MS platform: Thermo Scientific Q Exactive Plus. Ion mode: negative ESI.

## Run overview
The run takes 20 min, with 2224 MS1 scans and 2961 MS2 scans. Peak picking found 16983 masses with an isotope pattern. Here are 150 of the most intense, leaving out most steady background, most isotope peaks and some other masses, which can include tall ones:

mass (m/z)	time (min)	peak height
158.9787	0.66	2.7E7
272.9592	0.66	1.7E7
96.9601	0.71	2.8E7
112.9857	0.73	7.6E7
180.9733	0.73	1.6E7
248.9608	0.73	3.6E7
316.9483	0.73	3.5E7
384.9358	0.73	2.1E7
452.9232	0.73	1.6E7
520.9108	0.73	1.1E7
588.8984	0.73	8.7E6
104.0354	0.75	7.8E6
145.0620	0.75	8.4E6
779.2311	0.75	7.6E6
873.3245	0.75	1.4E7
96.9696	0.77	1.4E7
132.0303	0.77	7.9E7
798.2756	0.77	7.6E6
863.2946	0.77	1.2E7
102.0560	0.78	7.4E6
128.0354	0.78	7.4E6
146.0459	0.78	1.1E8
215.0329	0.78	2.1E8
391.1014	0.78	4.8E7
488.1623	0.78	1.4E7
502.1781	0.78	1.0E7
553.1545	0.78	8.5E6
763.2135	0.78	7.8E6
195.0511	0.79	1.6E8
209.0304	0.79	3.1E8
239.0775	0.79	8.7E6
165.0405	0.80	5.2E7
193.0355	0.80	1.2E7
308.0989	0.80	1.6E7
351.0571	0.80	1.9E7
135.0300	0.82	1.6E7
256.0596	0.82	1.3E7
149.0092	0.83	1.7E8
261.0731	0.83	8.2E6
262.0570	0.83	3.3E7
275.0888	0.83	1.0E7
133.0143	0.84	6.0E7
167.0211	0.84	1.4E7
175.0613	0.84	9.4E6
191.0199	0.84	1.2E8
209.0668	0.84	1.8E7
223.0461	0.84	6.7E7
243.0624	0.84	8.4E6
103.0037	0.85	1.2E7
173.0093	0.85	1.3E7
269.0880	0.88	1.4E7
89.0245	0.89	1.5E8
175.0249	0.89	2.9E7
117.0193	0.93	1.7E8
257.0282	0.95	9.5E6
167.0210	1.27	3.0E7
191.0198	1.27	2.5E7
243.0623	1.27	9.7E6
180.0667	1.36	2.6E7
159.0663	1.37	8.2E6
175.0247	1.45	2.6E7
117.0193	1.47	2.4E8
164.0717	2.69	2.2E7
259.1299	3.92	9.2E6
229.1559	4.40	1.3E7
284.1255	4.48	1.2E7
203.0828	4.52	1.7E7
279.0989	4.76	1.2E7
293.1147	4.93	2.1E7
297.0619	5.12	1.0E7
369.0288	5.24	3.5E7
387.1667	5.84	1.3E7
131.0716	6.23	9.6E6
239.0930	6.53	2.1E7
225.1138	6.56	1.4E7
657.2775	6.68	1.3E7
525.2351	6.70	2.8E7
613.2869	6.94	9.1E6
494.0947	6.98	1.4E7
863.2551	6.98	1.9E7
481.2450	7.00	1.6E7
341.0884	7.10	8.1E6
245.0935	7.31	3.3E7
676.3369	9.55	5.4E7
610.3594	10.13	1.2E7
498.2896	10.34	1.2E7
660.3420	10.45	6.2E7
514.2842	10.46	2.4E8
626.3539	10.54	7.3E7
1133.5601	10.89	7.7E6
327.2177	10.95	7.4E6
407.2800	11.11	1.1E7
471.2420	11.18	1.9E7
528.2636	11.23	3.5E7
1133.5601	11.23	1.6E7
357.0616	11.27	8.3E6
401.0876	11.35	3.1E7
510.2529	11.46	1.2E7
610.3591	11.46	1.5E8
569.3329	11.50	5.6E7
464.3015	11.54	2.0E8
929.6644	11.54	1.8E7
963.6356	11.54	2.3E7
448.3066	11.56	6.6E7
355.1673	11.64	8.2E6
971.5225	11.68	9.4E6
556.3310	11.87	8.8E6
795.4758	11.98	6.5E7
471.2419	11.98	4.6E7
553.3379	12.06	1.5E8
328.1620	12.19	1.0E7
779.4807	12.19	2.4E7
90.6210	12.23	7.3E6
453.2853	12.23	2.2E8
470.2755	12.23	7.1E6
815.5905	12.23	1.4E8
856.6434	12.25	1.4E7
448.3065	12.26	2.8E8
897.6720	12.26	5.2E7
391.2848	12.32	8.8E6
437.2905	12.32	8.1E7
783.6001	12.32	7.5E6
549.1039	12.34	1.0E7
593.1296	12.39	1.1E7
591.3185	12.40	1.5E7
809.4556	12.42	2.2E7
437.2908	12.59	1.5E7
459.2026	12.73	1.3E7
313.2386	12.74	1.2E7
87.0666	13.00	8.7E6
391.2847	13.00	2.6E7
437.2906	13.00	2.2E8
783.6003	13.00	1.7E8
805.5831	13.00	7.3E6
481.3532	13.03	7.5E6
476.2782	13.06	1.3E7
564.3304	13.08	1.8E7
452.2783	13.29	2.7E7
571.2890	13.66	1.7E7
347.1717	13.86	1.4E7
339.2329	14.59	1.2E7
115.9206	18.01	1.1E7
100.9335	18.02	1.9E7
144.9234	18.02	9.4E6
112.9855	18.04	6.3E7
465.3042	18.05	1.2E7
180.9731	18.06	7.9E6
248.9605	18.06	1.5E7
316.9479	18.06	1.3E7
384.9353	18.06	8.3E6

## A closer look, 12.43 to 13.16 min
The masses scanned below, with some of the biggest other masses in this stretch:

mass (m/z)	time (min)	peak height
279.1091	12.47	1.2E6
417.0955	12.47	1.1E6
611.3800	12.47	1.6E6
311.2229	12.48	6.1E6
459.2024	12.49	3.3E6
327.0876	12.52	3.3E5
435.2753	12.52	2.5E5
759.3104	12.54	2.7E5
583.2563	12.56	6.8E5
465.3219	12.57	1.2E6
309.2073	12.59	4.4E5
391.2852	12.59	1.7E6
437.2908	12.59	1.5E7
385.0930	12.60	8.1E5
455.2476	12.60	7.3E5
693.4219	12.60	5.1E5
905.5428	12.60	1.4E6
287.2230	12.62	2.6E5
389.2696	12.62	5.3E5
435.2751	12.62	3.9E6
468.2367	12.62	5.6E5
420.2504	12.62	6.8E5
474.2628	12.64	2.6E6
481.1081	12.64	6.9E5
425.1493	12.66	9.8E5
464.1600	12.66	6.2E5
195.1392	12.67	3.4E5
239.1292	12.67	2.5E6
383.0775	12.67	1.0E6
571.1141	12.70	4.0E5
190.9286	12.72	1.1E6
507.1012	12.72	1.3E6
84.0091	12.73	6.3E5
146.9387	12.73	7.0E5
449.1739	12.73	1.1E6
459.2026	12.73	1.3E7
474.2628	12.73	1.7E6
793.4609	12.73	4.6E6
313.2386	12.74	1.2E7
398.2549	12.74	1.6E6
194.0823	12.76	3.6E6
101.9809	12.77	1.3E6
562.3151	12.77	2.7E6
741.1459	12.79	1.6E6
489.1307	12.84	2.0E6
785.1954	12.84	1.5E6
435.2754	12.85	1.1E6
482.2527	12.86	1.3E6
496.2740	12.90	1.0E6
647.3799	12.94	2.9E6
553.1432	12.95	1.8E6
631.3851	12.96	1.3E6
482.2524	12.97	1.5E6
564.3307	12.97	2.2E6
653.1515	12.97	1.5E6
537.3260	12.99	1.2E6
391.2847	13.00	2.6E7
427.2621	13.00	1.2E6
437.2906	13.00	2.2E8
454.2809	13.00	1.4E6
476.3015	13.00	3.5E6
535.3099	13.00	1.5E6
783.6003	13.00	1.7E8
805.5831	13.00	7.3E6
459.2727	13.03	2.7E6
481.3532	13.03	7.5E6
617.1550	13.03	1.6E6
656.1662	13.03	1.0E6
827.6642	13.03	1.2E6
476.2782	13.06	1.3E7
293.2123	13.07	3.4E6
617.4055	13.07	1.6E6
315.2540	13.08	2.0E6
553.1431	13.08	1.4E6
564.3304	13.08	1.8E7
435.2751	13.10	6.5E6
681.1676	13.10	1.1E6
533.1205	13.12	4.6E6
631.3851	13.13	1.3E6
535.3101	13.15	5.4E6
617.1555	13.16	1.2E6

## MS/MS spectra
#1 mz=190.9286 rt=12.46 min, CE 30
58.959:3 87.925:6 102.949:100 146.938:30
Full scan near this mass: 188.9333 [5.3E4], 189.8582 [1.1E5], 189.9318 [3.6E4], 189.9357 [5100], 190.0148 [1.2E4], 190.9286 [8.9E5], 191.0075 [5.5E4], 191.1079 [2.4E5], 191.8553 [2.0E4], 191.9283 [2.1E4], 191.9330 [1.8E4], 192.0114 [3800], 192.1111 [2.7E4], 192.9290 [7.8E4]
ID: Reads as inorganic or metal-containing ion.

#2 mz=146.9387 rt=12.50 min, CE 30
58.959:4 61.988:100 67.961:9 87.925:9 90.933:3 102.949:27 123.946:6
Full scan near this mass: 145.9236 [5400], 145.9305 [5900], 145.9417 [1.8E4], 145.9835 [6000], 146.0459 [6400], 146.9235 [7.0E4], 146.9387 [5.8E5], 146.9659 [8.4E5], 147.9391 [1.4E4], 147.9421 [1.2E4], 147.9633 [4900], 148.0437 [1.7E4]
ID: Reads as inorganic or metal-containing ion. A better scan would help confirm this. The spectrum may be mixed.

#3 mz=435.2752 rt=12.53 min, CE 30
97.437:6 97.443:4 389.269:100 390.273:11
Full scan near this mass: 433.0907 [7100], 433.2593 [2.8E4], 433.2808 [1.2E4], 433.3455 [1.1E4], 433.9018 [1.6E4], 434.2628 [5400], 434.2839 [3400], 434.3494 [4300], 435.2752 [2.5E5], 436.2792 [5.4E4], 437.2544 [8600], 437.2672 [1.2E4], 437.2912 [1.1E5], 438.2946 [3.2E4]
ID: Composition C25H39O6-; not identified further.
Peak assignments:
389.269 = C24H37O4- (loss of CH2O2)

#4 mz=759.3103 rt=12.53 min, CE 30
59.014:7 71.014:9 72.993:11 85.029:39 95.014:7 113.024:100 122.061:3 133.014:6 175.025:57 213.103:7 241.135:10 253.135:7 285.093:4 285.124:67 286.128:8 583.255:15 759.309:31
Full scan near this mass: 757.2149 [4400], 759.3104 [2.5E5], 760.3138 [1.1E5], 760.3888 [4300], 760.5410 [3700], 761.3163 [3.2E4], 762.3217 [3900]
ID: Low-mass fragments fit 113.024 C5H5O3-, 95.014 C5H3O2-, 85.029 C4H5O2-, 72.993 C2HO3-, 71.014 C3H3O2-, 59.014 C2H3O2-. Possible markers: 113.024 (hexuronic acid or hexose fragment). Candidate ion formulas, none certain: C36H47N4O14-, score 0.18.

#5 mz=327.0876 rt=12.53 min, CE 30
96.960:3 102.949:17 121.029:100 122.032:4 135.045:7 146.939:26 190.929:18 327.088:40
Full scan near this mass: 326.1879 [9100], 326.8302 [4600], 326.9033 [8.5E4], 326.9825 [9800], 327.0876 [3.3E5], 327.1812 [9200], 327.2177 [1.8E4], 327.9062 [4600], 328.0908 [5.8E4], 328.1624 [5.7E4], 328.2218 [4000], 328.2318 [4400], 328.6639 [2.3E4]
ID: Composition C18H15O6-; not identified further.
Structure candidates for C18H16O6 [M-H]-, most likely first:
4-[[3-(4-formylphenoxy)-1,4-dioxan-2-yl]oxy]benzaldehyde, O=Cc1ccc(OC2OCCOC2Oc2ccc(C=O)cc2)cc1: 0.07
COC(=O)c1ccc(COC(=O)c2ccc(C(=O)OC)cc2)cc1: 0.05
(5-benzoyloxy-1,4-dioxan-2-yl) benzoate, O=C(OC1COC(OC(=O)c2ccccc2)CO1)c1ccccc1: 0.04
[(3R,4R,5R)-4-benzoyloxy-5-hydroxyoxolan-3-yl] benzoate, O=C(OC1COC(O)C1OC(=O)c1ccccc1)c1ccccc1: 0.04
not listed: 0.80
Peak assignments:
327.088 = C18H15O6- (precursor)
135.045 = C8H7O2-
121.029 = C7H5O2-

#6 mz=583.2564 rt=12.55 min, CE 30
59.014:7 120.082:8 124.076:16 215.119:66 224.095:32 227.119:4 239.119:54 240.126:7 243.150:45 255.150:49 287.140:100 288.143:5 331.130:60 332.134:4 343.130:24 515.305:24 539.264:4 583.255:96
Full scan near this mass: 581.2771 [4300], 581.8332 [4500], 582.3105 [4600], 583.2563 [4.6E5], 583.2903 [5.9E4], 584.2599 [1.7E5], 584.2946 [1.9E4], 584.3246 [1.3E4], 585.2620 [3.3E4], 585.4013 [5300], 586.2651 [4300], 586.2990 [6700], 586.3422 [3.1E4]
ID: Low-mass fragments fit 124.076 C7H10NO-, 120.082 C8H10N-, 59.014 C2H3O2-. Candidate ion formulas, none certain: C33H35N4O6-, score 0.13.

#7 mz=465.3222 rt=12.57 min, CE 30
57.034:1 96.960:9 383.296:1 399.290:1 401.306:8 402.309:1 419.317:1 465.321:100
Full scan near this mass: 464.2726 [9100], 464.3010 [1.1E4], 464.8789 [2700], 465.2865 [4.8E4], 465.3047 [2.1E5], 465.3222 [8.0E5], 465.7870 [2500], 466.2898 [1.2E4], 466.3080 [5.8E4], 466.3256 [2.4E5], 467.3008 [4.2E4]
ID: Best ion formula, uncertain: C27H45O6-.
Peak assignments:
465.321 = C27H45O6- (precursor)
419.317 = C26H43O4- (loss of CH2O2)
401.306 = C26H41O3- (loss of CH2O2 + H2O)
399.290 = C26H39O3-
383.296 = C26H39O2-
57.034 = C3H5O-

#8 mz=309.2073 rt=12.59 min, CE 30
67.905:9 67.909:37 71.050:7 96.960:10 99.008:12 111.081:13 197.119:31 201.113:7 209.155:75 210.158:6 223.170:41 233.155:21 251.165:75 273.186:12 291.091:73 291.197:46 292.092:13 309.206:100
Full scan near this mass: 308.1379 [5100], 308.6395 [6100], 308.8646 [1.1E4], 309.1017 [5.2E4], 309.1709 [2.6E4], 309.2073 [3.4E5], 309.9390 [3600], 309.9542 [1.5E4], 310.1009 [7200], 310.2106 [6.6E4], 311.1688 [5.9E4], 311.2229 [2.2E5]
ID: C18H29O4-; most likely C18H30O4 as [M-H]-. No structure assigned.
Structure candidates for C18H30O4 [M-H]-, most likely first:
16-L1-PhytoP, CCC(O)C=CC1C(=O)CCC1CCCCCCCC(=O)O: 0.04
CCC(O)C1CC2OC2C1C=CCCCCCCCC(=O)O: 0.04
not listed: 0.92
Peak assignments:
309.206 = C18H29O4- (precursor)
291.197 = C18H27O3- (loss of H2O)
273.186 = C18H25O2- (loss of 2 H2O)
251.165 = C15H23O3- (loss of C3H6O)
233.155 = C15H21O2- (loss of C3H8O2)
223.170 = C14H23O2- (loss of C4H6O2)
209.155 = C13H21O2-
201.113 = C10H17O4-
197.119 = C11H17O3-
111.081 = C7H11O-
99.008 = C4H3O3-
71.050 = C4H7O-

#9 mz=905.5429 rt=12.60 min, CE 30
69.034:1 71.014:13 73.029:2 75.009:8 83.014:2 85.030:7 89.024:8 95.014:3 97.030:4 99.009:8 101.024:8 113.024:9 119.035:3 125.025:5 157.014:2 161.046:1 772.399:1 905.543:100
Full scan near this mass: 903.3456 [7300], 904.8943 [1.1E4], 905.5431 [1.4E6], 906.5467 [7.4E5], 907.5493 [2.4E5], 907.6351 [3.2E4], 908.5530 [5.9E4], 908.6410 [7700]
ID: Low-mass fragments fit 161.046 C6H9O5-, 125.025 C6H5O3-, 119.035 C4H7O4-, 113.024 C5H5O3-, 101.024 C4H5O3-, 99.009 C4H3O3-, 97.030 C5H5O2-, 95.014 C5H3O2-, 89.024 C3H5O3-, 85.030 C4H5O2-, 83.014 C4H3O2-, 75.009 C2H3O3-, 73.029 C3H5O2-, 71.014 C3H3O2-, 69.034 C4H5O-. Possible markers: 113.024 (hexuronic acid or hexose fragment), 89.024 (lactate).

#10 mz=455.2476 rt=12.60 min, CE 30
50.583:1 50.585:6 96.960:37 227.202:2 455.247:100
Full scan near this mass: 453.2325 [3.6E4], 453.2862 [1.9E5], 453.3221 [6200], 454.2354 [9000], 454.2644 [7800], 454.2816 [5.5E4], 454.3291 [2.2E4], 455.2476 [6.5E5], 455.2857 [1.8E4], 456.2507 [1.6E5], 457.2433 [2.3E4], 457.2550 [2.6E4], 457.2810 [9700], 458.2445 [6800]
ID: [M-H]- of C24H40O6S; probably SLCA - Sulfolithocholic acid, CC(CCC(=O)O)C1CCC2C3CCC4CC(OS(=O)(=O)O)CCC4(C)C3CCC12C or a near isomer. Class: Steroids and steroid derivatives.
Structure candidates for C24H40O6S [M-H]-, most likely first:
SLCA - Sulfolithocholic acid, CC(CCC(=O)O)C1CCC2C3CCC4CC(OS(=O)(=O)O)CCC4(C)C3CCC12C: 0.42
not listed: 0.58
Peak assignments:
455.247 = C24H39O6S- (precursor)
227.202 = C14H27O2-
96.960 = HO4S-

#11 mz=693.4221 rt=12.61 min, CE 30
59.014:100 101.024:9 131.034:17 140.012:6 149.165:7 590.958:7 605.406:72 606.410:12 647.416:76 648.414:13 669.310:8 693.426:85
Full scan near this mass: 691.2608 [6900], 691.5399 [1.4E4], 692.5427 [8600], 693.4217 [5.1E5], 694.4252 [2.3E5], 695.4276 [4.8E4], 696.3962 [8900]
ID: Composition C38H61O11-; not identified further.
Peak assignments:
693.426 = C38H61O11- (precursor)
647.416 = C37H59O9- (loss of CH2O2)
605.406 = C35H57O8- (loss of C3H4O3)
131.034 = C5H7O4-
101.024 = C4H5O3-
59.014 = C2H3O2-

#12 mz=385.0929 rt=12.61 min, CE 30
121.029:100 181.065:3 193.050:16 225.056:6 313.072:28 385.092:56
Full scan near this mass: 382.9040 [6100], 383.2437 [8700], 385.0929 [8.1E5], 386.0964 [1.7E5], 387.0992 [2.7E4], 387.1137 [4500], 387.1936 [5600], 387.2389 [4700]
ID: C20H17O8-; most likely C20H18O8 as [M-H]-. No structure assigned.
Peak assignments:
385.092 = C20H17O8- (precursor)
313.072 = C17H13O6- (loss of C3H4O2)
225.056 = C14H9O3-
193.050 = C10H9O4-
121.029 = C7H5O2-

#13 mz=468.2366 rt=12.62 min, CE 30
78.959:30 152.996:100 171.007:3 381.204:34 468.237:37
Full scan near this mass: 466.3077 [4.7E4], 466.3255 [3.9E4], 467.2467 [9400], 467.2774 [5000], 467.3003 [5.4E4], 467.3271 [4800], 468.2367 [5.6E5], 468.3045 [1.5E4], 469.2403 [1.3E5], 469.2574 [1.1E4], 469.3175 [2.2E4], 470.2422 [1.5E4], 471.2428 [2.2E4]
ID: Probably LPS 14:0, C20H40NO9P, as [M-H]-.
Peak assignments:
468.237 = C20H39NO9P- (precursor)
381.204 = C17H34O7P- (loss of C3H5NO2)
152.996 = C3H6O5P-
78.959 = O3P-

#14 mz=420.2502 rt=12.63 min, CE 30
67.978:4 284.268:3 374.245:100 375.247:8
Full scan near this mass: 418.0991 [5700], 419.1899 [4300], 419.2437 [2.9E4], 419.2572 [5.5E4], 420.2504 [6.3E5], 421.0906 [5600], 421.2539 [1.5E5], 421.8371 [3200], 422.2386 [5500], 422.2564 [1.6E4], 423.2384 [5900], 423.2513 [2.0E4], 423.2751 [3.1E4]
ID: Best ion formula, uncertain: C22H34N3O5-.
Peak assignments:
374.245 = C21H32N3O3- (loss of CH2O2)

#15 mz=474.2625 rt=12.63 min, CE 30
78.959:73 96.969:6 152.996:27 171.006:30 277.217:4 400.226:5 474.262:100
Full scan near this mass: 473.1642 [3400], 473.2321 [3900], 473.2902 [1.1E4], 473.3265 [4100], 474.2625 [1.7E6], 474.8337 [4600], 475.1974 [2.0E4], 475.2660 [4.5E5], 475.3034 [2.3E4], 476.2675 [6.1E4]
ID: [M-H]- of C23H42NO7P; a weak lead is GP-NAE 18:3, CCC=CCC=CCC=CCCCCCCCC(=O)NCCOP(=O)(O)OCC(O)CO or something close to it. Class: Glycerophospholipids.
Peak assignments:
474.262 = C23H41NO7P- (precursor)
400.226 = C20H35NO5P- (loss of C3H6O2)
277.217 = C18H29O2-
171.006 = C3H8O6P-
152.996 = C3H6O5P-
96.969 = H2O4P-
78.959 = O3P-

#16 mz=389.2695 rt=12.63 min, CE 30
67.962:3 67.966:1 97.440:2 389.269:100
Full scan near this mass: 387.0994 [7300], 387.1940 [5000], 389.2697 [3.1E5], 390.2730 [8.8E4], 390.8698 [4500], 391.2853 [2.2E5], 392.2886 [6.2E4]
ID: Best ion formula, uncertain: C24H37O4-. A better scan would help confirm this.

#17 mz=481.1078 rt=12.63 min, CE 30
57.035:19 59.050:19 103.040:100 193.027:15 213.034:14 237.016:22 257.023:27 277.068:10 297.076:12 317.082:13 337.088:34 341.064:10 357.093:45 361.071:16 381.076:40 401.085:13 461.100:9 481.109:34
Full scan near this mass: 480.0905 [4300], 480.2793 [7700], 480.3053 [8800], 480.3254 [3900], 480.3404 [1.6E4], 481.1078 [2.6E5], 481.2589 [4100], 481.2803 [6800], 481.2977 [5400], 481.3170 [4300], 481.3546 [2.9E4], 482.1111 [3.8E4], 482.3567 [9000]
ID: Low-mass fragments fit 103.040 C4H7O3-, 59.050 C3H7O-, 57.035 C3H5O-.

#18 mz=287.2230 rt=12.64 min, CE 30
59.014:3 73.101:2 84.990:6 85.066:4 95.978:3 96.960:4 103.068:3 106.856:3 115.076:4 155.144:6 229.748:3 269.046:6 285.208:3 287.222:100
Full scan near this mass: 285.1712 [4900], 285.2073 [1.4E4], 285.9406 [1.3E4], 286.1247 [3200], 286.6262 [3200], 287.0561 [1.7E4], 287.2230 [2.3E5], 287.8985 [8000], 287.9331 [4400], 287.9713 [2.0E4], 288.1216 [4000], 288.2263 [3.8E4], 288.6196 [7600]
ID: Best ion formula, uncertain: C16H31O4-.

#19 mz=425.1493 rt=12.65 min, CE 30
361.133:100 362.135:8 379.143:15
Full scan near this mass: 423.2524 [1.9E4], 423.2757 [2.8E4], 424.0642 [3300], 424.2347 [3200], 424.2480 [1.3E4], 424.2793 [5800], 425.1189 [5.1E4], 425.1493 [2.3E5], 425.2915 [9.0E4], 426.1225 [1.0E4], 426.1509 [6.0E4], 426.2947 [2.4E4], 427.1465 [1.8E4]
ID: Mass differences fit CH2O2 to 379.143, CH2O2 + H2O to 361.133.

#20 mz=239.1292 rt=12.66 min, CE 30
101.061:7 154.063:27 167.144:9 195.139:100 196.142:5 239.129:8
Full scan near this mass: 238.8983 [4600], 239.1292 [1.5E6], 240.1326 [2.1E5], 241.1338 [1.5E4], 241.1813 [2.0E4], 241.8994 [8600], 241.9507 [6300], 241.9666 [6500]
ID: C13H19O4-; most likely C13H20O4 as [M-H]-. No structure assigned.
Structure candidates for C13H20O4 [M-H]-, most likely first:
CC(C)CC(=O)C1=C(O)C(CC(C)C)OC1=O: 0.07
CC(C)(C)C(=O)C1(O)OC(=O)C=C1C(C)(C)C (in silico): 0.07
not listed: 0.86
Peak assignments:
239.129 = C13H19O4- (precursor)
195.139 = C12H19O2- (loss of CO2)
167.144 = C11H19O- (loss of C2O3)
154.063 = C8H10O3-•
101.061 = C5H9O2-

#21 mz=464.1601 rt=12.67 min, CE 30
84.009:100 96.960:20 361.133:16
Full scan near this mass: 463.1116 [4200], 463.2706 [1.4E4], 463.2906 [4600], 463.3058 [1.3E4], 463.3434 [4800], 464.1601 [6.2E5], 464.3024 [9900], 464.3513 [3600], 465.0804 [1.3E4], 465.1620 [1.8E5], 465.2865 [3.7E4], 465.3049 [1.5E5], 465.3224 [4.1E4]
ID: Candidate ion formulas, none certain: C19H30NO10S-, score 0.67. The first would be C19H31NO10S as [M-H]-. If C19H30NO10S-: assigned product ions: 361.133 C16H25O7S-, 96.960 HO4S-, 84.009 C3H2NO2-.

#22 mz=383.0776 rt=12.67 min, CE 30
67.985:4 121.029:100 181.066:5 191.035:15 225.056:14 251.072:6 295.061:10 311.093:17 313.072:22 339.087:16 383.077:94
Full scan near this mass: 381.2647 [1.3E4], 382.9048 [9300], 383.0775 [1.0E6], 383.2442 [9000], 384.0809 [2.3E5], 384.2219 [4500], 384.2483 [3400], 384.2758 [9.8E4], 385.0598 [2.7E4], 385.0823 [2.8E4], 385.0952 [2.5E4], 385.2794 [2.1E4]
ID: C20H15O8-; most likely C20H16O8 as [M-H]-. No structure assigned.
Structure candidates for C20H16O8 [M-H]-, most likely first:
O=C1OCCOC(=O)c2ccc(cc2)C(=O)OCCOC(=O)c2ccc1cc2: 0.34
O=C1OCCOC(=O)c2ccccc2C(=O)OCCOC(=O)c2ccccc21: 0.15
O=C1OCCOC(=O)c2cccc(c2)C(=O)OCCOC(=O)c2cccc1c2: 0.09
not listed: 0.42
Peak assignments:
383.077 = C20H15O8- (precursor)
339.087 = C19H15O6- (loss of CO2)
313.072 = C17H13O6- (loss of C3H2O2)
311.093 = C18H15O5- (loss of C2O3)
295.061 = C17H11O5- (loss of C3H4O3)
251.072 = C16H11O3-
225.056 = C14H9O3-
191.035 = C10H7O4-
181.066 = C13H9O-
121.029 = C7H5O2-

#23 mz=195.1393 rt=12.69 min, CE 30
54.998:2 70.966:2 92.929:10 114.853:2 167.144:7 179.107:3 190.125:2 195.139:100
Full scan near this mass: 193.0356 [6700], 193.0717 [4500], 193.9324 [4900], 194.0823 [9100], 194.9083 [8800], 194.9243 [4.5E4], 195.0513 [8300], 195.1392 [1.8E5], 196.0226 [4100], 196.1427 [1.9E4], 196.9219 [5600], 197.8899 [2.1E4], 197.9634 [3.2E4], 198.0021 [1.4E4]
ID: Elutes with scan 20, whose fragments include this mass, so it may be a piece broken off in the ion source. From this scan alone: Composition C12H19O2-; not identified further. A better scan would help confirm this.

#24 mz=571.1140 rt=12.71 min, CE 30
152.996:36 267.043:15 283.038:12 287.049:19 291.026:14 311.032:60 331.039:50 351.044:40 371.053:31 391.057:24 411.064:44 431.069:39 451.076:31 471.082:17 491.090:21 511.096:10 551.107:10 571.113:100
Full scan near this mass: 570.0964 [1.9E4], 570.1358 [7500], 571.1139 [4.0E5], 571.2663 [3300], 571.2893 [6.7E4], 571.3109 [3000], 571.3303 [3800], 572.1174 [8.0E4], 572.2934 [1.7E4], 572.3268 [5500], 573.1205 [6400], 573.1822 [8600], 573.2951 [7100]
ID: Mass differences fit HF to 551.107.

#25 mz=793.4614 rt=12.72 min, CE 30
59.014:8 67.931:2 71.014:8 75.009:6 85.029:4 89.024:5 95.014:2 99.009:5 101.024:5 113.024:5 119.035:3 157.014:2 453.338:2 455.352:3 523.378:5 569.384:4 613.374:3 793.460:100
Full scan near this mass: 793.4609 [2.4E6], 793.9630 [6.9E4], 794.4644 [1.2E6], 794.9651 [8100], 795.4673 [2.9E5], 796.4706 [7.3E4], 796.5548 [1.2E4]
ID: Low-mass fragments fit 157.014 C6H5O5-, 113.024 C5H5O3-, 101.024 C4H5O3-, 99.009 C4H3O3-, 95.014 C5H3O2-, 89.024 C3H5O3-, 85.029 C4H5O2-, 75.009 C2H3O3-, 71.014 C3H3O2-, 59.014 C2H3O2-. Possible markers: 113.024 (hexuronic acid or hexose fragment), 89.024 (lactate).

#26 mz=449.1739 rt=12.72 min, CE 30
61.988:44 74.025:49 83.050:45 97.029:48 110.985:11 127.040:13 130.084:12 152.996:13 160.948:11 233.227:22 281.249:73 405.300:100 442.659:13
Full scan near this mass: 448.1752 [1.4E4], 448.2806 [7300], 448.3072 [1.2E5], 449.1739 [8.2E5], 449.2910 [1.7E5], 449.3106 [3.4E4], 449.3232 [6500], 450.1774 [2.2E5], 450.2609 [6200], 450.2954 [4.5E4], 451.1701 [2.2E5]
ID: Low-mass fragments fit 127.040 C6H7O3-, 97.029 C5H5O2-, 83.050 C5H7O-, 74.025 C2H4NO2-. Possible markers: 74.025 (glycinate).

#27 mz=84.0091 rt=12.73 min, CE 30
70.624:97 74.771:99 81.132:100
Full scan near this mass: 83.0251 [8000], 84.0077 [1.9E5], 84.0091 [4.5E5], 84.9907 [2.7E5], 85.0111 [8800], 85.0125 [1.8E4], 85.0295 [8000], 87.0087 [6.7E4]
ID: Composition C3H2NO2-; not identified further. A better scan would help confirm this. Some main peaks are unassigned, so the spectrum may be mixed.

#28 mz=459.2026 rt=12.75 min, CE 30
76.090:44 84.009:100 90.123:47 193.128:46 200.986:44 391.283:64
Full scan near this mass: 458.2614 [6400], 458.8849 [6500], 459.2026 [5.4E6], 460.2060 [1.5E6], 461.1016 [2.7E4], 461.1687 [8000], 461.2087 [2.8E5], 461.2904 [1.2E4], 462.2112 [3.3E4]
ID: Best ion formula, uncertain: C25H31O8-. A better scan would help confirm this. Some main peaks are unassigned, so the spectrum may be mixed.

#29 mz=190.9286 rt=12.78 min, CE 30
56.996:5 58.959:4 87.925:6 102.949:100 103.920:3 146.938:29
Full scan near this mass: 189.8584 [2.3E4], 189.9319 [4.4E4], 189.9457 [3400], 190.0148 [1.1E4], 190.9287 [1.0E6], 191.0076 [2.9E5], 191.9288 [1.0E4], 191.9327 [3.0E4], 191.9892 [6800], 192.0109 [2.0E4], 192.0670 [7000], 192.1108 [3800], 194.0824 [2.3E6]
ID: Reads as inorganic or metal-containing ion.

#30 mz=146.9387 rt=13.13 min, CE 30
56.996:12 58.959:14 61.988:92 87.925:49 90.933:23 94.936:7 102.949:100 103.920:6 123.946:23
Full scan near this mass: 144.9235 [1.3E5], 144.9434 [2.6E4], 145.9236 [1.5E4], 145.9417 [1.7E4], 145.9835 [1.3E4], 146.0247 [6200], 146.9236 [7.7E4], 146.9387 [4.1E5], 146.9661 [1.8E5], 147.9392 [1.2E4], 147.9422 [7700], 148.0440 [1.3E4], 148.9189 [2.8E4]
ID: Reads as inorganic or metal-containing ion.

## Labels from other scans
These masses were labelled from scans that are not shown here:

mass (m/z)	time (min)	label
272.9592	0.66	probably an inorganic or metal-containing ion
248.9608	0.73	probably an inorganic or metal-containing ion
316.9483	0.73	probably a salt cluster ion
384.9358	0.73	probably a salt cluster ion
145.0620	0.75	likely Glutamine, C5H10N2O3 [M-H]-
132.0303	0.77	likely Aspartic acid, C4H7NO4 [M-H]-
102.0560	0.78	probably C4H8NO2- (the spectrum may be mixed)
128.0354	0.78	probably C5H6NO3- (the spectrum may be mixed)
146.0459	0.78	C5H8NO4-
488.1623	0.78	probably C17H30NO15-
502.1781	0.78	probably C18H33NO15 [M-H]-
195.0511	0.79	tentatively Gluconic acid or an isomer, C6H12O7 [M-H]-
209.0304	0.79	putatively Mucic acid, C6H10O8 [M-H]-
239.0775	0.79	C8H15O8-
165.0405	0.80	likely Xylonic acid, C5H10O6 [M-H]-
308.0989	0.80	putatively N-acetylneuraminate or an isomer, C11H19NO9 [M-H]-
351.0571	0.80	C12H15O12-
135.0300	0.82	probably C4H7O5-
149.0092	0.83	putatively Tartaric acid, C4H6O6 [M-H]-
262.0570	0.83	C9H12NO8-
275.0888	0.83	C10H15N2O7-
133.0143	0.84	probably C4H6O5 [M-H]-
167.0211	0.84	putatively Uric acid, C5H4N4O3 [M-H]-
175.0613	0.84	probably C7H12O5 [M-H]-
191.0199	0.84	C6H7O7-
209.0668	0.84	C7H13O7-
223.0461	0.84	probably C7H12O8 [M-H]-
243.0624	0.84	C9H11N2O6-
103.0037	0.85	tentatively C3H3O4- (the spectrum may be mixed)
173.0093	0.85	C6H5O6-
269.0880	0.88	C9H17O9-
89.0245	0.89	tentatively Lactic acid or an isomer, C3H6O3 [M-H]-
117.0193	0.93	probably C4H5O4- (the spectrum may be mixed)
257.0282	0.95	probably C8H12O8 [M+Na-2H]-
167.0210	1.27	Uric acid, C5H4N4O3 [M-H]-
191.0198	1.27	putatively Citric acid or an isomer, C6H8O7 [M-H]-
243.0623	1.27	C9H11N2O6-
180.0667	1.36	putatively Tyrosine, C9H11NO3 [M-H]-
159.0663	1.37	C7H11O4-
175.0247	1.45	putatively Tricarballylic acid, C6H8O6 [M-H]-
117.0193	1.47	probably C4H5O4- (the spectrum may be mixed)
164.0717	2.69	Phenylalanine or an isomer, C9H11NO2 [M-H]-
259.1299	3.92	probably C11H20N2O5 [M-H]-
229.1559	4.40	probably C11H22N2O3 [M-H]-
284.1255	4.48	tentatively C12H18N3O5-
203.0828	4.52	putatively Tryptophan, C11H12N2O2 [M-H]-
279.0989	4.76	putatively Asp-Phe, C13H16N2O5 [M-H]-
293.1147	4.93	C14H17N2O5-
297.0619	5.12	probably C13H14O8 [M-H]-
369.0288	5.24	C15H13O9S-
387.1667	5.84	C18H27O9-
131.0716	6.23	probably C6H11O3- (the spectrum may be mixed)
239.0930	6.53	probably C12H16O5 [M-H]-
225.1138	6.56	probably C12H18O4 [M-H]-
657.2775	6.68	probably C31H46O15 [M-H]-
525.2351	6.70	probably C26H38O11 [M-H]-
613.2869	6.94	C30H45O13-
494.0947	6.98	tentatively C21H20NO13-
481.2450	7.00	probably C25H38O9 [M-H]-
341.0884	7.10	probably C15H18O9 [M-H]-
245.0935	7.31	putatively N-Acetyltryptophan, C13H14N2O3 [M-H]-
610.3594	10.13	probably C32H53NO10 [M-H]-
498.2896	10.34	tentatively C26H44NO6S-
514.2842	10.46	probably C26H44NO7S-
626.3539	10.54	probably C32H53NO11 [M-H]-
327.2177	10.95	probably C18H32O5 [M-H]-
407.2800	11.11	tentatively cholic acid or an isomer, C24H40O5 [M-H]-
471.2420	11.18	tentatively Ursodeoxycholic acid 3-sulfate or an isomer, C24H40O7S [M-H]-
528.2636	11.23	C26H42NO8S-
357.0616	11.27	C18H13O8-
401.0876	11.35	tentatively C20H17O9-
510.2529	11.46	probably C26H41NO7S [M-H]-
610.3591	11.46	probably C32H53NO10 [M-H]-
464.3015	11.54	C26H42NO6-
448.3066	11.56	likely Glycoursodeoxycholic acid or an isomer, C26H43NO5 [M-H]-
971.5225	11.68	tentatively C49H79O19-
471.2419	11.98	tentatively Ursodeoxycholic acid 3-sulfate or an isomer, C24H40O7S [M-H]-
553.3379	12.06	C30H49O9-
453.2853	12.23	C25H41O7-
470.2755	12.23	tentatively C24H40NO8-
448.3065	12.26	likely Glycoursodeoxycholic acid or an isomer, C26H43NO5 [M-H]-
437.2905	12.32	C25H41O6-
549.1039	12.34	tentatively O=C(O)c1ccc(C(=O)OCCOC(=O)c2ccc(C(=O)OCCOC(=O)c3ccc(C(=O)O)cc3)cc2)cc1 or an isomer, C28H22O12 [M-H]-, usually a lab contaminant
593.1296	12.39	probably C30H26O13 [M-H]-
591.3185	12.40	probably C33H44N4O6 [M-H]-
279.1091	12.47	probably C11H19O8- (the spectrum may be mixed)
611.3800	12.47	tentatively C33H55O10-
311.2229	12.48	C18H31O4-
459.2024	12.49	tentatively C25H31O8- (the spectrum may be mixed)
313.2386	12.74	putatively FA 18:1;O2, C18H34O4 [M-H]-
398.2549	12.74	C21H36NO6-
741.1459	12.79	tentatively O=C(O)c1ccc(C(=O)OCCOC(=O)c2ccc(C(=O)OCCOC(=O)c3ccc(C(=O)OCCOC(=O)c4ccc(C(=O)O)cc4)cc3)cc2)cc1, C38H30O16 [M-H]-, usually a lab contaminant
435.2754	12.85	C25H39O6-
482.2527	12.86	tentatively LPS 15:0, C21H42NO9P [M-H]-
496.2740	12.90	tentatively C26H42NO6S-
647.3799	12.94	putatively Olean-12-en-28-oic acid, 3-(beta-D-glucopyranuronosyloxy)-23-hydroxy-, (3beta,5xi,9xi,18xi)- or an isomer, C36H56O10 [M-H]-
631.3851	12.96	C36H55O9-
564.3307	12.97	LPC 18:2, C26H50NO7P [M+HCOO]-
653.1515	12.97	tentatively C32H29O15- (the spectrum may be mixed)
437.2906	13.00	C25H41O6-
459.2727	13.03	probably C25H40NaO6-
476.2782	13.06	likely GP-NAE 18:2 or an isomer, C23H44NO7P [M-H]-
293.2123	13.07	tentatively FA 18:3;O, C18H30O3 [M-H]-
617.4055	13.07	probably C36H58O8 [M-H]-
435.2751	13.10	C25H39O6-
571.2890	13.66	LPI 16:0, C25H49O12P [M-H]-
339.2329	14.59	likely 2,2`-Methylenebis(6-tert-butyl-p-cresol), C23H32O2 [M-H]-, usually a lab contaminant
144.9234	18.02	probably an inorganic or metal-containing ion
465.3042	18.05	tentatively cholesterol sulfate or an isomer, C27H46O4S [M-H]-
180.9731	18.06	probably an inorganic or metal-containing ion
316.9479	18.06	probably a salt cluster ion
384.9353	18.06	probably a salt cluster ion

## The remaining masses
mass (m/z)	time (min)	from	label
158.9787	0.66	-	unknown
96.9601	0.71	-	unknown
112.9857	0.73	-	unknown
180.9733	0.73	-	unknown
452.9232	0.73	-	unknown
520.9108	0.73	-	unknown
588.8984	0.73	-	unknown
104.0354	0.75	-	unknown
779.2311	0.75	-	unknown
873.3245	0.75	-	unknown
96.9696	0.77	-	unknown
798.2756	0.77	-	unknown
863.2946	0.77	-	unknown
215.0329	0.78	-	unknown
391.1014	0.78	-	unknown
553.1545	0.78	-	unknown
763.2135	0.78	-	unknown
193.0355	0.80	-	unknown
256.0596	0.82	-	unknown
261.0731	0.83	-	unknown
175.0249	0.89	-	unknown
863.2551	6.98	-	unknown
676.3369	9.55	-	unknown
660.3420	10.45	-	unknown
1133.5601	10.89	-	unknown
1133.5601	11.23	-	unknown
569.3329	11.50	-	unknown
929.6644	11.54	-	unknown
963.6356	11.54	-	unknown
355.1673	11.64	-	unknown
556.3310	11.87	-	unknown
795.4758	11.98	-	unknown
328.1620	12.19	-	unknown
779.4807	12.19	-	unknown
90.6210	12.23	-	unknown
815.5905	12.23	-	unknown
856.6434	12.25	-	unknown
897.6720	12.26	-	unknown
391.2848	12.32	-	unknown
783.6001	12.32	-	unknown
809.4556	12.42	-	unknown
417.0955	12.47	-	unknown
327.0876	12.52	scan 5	C18H15O6-
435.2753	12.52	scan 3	C25H39O6-
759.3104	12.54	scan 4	unknown
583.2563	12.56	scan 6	unknown
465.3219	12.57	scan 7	tentatively C27H45O6-
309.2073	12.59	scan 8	probably C18H30O4 [M-H]-
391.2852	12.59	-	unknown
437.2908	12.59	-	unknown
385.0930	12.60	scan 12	probably C20H18O8 [M-H]-
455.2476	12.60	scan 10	likely SLCA - Sulfolithocholic acid or an isomer, C24H40O6S [M-H]-
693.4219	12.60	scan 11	C38H61O11-
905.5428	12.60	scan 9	unknown
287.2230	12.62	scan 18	tentatively C16H31O4-
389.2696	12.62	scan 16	tentatively C24H37O4-
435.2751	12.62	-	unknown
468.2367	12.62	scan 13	likely LPS 14:0, C20H40NO9P [M-H]-
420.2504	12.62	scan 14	tentatively C22H34N3O5-
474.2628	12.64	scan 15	tentatively GP-NAE 18:3 or an isomer, C23H42NO7P [M-H]-
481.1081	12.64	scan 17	unknown
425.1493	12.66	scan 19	unknown
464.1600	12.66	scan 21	unknown
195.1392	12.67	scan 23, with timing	C12H19O2-, probably an in-source fragment of the molecule that gives 239.1292 (C13H20O4)
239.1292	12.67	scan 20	probably C13H20O4 [M-H]-
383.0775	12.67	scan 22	probably C20H16O8 [M-H]-
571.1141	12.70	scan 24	unknown
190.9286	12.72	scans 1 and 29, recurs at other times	probably an inorganic or metal-containing ion (perhaps background, or a peak's tail)
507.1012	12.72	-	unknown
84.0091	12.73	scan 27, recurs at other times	probably C3H2NO2- (the spectrum may be mixed) (perhaps background, or a peak's tail)
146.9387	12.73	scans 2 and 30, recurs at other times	probably an inorganic or metal-containing ion (perhaps background, or a peak's tail)
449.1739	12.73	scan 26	unknown
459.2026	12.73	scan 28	tentatively C25H31O8- (the spectrum may be mixed)
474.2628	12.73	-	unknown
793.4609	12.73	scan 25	unknown
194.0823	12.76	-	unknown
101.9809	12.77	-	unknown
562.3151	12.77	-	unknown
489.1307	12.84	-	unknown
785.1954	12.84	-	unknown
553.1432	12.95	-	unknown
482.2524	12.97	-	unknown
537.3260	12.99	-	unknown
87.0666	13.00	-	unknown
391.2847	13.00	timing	probably [M-H]- of the molecule that gives 437.2906 (C24H40O4)
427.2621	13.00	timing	probably [M+Cl]- of the molecule that gives 437.2906 (C24H40O4)
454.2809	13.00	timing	probably [M+NO3]- of the molecule that gives 437.2906 (C24H40O4)
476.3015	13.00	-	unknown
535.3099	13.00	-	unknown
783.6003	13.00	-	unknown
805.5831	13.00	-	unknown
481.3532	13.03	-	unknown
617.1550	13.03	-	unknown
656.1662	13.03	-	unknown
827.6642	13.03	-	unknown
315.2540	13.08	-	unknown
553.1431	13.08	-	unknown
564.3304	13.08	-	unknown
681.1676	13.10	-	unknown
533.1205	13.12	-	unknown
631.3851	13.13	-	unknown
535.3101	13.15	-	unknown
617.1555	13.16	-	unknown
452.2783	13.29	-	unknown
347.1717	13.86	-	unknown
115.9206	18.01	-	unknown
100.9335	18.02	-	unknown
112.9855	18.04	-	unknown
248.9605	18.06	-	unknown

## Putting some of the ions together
- At 12.67 min, 2 masses probably come from one molecule, C13H20O4: 239.1292 [M-H]- and 195.1392 fragment.
- At 13.00 min, 4 masses probably come from one molecule, C24H40O4: 437.2906 [M+HCOO]-, 391.2847 [M-H]-, 427.2621 [M+Cl]- and 454.2809 [M+NO3]-.